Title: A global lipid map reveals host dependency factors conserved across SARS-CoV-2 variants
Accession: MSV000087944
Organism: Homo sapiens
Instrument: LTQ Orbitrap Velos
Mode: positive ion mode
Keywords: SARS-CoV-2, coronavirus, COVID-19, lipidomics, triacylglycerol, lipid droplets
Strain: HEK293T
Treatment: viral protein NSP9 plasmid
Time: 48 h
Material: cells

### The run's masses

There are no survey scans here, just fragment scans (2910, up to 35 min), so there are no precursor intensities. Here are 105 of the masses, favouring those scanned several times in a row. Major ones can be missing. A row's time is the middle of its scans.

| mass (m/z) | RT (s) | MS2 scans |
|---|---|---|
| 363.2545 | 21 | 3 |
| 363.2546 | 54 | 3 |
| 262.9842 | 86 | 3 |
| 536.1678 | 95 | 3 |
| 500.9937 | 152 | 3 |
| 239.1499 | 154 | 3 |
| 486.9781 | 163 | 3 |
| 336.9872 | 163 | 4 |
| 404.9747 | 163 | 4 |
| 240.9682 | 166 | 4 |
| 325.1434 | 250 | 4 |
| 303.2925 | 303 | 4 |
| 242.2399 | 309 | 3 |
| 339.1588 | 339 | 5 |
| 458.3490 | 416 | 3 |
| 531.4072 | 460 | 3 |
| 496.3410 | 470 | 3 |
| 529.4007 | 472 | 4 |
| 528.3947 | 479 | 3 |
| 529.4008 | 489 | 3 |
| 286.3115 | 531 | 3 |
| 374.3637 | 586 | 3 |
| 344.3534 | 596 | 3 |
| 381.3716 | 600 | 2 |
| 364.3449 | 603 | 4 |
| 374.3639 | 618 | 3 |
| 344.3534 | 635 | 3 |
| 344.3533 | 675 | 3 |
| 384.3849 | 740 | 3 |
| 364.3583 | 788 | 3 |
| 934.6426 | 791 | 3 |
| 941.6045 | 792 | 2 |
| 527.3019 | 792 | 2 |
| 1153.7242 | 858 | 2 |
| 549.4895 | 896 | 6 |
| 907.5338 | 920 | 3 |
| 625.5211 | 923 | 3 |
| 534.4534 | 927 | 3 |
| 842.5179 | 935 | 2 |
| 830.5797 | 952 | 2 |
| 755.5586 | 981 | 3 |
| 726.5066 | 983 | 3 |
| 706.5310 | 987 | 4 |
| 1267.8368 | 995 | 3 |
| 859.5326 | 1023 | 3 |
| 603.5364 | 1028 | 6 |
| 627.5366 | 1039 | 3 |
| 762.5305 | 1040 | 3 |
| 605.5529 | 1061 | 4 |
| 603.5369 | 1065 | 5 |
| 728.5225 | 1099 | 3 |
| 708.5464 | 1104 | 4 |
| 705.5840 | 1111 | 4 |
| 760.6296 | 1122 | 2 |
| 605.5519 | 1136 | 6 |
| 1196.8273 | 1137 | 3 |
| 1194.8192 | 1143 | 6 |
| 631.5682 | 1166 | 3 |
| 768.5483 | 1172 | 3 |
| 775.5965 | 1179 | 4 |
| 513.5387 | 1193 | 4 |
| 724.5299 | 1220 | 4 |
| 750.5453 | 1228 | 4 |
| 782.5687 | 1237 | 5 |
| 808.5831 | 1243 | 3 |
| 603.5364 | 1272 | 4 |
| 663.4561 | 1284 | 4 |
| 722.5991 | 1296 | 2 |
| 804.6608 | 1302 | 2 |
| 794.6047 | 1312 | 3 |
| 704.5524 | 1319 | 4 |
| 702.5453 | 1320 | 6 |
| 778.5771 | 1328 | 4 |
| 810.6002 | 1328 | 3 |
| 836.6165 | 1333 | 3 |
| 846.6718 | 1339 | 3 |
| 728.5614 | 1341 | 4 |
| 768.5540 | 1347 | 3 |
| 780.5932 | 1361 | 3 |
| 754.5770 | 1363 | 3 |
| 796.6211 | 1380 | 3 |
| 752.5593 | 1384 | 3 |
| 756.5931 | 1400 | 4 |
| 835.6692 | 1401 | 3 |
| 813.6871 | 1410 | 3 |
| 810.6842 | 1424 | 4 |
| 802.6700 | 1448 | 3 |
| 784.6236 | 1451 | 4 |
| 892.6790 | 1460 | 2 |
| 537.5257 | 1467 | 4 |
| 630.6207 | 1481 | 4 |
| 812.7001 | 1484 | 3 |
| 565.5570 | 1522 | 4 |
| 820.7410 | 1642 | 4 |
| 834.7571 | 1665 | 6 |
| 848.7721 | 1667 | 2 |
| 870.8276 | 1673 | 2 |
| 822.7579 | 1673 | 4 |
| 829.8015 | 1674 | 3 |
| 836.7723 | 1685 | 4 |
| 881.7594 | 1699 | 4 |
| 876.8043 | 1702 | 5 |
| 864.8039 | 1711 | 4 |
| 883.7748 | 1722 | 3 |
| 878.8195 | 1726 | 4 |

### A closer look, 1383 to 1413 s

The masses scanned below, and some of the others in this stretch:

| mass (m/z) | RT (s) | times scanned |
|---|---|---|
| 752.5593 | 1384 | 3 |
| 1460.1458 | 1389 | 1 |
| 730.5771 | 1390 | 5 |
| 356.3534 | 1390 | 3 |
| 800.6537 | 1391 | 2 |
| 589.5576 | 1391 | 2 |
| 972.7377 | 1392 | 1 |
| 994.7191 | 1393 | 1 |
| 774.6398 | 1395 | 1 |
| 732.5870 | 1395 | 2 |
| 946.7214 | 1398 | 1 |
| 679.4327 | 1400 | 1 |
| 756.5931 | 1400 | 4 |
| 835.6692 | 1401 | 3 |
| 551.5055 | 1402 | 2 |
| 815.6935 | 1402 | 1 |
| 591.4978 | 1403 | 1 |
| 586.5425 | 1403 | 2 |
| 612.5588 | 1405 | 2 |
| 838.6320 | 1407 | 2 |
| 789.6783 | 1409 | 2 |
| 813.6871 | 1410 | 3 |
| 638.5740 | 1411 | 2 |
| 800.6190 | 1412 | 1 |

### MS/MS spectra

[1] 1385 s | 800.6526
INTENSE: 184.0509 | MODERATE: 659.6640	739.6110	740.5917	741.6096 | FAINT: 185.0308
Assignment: Best ion formula, uncertain: C46H91NO7P+. This scan alone may not settle the call. Estimated probability 0.73.

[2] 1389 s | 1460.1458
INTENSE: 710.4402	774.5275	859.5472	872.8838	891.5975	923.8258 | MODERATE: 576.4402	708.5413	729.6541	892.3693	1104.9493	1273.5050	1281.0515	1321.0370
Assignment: Best ion formula, uncertain: C82H161N2O14P2+. Another ion of the same compound would help confirm this. Some main peaks are unassigned, so the spectrum may be mixed.

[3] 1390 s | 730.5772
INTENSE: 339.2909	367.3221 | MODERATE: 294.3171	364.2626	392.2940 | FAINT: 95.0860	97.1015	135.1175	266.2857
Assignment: The ion is C41H81NO7P+. Estimated probability 0.99. Likely class: Glycerophospholipids.
Fragment ions:
  294.3171 C20H40N+
  339.2909 C21H39O3+
  364.2626 C18H39NO4P+
  367.3221 C23H43O3+
  392.2940 C20H43NO4P+

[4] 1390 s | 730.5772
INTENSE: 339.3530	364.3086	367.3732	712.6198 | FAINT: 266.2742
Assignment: Best ion formula, uncertain: C41H81NO7P+. This scan alone may not settle the call. Some main peaks are unassigned, so the spectrum may be mixed.

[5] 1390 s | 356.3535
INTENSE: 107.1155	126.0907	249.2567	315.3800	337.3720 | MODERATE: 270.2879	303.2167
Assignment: Best ion formula, uncertain: C22H46NO2+.

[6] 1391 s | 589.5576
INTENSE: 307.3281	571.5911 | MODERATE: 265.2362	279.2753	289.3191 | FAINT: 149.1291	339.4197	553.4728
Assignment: Best ion formula, uncertain: C39H73O3+. This scan alone may not settle the call. Some main peaks are unassigned, so the spectrum may be mixed.

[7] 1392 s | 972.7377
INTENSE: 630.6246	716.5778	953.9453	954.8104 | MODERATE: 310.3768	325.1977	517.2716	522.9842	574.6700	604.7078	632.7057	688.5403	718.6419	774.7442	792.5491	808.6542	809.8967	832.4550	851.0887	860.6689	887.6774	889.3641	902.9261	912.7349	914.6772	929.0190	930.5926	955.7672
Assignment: Best ion formula, uncertain: C54H102NO13+.

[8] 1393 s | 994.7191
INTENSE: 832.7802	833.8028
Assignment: Best ion formula, uncertain: C54H101NNaO13+. Another ion of the same compound would help confirm this.

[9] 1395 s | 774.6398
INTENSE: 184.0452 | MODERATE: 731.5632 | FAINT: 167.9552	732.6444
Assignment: Best ion formula, uncertain: C44H89NO7P+. This scan alone may not settle the call.

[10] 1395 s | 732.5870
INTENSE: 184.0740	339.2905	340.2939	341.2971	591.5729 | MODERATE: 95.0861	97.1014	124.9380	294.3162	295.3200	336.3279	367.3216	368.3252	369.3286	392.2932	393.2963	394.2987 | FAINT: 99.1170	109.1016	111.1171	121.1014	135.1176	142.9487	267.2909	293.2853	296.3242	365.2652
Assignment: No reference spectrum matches. No confident formula. Fragments with one fitting formula: 97.1014 C7H13+, 95.0861 C7H11+.

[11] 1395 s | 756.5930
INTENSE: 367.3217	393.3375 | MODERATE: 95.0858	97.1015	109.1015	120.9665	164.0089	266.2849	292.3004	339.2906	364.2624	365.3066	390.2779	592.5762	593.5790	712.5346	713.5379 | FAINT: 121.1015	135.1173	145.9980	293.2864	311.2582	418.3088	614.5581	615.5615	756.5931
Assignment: The ion is C43H83NO7P+. Estimated probability 0.98. Likely class: Glycerophospholipids.
Fragment ions:
  95.0858 C7H11+
  97.1015 C7H13+
  109.1015 C8H13+
  135.1173 C10H15+
  266.2849 C18H36N+
  292.3004 C20H38N+
  339.2906 C21H39O3+
  364.2624 C18H39NO4P+
  365.3066 C23H41O3+
  367.3217 C23H43O3+
  390.2779 C20H41NO4P+
  393.3375 C25H45O3+
  713.5379 C40H76NO7P+•
  756.5931 C43H83NO7P+ precursor

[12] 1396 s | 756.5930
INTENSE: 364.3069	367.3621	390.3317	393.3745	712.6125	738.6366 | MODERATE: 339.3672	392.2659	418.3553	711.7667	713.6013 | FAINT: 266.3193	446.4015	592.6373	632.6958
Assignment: Best ion formula, uncertain: C43H83NO7P+. This scan alone may not settle the call.

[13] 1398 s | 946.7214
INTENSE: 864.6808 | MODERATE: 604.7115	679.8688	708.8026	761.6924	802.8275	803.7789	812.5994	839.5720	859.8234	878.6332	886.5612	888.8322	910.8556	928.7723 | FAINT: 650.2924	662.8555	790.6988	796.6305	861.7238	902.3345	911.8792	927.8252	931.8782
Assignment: Tentatively the lipid Hex2Cer 40:1;O2 (C52H99NO13, [M+H]+). This scan alone may not settle the call. Estimated probability 0.69.
Fragment ions:
  864.6808 C47H94NO12+ loss of C5H6O

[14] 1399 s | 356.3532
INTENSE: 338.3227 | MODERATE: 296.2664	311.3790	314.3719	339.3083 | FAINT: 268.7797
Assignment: The ion is C22H46NO2+. This scan alone may not settle the call. Some main peaks are unassigned, so the spectrum may be mixed.

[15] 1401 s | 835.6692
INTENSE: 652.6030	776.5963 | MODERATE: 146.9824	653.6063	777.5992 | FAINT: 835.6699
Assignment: [M+Na]+ of SM 42:2;O2, C47H93N2O6P. Estimated probability 0.92.
Fragment ions:
  146.9824 C2H5NaO4P+
  652.6030 C42H79NNaO2+
  776.5963 C44H84NNaO6P+ loss of C3H9N
  835.6699 C47H93N2NaO6P+ precursor

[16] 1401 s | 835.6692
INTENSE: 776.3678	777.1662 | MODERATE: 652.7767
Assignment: The ion is C47H93N2NaO6P+. This scan alone may not settle the call. Some main peaks are unassigned, so the spectrum may be mixed.

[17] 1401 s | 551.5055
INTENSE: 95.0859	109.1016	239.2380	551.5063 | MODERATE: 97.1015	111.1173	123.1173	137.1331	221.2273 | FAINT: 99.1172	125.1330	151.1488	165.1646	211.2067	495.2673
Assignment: The ion is C35H67O4+. Estimated probability 1.00. Likely class: Glycerolipids.
Fragment ions:
  95.0859 C7H11+
  97.1015 C7H13+
  109.1016 C8H13+
  111.1173 C8H15+
  123.1173 C9H15+
  125.1330 C9H17+
  137.1331 C10H17+
  151.1488 C11H19+
  165.1646 C12H21+
  221.2273 C16H29+
  239.2380 C16H31O+
  551.5063 C35H67O4+ precursor

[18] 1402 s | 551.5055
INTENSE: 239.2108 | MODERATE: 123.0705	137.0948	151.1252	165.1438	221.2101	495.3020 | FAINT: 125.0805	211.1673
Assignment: The ion is C35H67O4+. This scan alone may not settle the call.

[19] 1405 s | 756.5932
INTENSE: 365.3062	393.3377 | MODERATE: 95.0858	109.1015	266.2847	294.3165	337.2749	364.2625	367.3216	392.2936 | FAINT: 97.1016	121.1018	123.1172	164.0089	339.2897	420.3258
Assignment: The ion is C43H83NO7P+. Estimated probability 1.00. Likely class: Glycerophospholipids.
Fragment ions:
  95.0858 C7H11+
  97.1016 C7H13+
  109.1015 C8H13+
  266.2847 C18H36N+
  294.3165 C20H40N+
  337.2749 C21H37O3+
  364.2625 C18H39NO4P+
  365.3062 C23H41O3+
  367.3216 C23H43O3+
  392.2936 C20H43NO4P+
  393.3377 C25H45O3+

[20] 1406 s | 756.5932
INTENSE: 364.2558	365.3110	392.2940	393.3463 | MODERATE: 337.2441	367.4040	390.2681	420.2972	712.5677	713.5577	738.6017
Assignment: The ion is C43H83NO7P+.

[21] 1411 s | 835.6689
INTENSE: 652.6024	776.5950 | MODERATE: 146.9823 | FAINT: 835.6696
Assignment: [M+Na]+ of SM 42:2;O2, C47H93N2O6P. Estimated probability 0.95.
Fragment ions:
  146.9823 C2H5NaO4P+
  652.6024 C42H79NNaO2+
  776.5950 C44H84NNaO6P+ loss of C3H9N
  835.6696 C47H93N2NaO6P+ precursor

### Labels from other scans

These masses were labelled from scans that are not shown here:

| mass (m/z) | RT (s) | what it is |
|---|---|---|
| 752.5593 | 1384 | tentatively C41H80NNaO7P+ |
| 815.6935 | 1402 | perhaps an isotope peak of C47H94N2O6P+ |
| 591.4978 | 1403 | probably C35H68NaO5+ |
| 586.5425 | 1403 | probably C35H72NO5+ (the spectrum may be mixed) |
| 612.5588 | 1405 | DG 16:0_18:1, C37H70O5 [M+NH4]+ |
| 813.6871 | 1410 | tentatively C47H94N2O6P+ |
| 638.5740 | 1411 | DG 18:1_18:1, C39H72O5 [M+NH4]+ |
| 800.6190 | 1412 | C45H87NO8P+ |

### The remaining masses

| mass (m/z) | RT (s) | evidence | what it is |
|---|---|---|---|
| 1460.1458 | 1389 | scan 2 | tentatively C82H161N2O14P2+ (the spectrum may be mixed) |
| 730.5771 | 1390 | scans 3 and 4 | C41H81NO7P+ |
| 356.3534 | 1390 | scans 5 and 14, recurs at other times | tentatively C22H46NO2+ (perhaps background, or a peak's tail) |
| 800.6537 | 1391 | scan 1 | tentatively C46H91NO7P+ |
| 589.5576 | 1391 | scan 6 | tentatively C39H73O3+ (the spectrum may be mixed) |
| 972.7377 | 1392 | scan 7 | tentatively C54H102NO13+ |
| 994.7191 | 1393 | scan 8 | tentatively C54H101NNaO13+ |
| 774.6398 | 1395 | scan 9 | tentatively C44H89NO7P+ |
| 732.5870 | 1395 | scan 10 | unassigned |
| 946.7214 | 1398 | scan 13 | tentatively Hex2Cer 40:1;O2, C52H99NO13 [M+H]+ |
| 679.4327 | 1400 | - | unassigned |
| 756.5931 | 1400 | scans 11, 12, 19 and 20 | C43H83NO7P+ |
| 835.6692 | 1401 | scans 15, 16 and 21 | SM 42:2;O2, C47H93N2O6P [M+Na]+ |
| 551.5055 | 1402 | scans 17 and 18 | C35H67O4+ |
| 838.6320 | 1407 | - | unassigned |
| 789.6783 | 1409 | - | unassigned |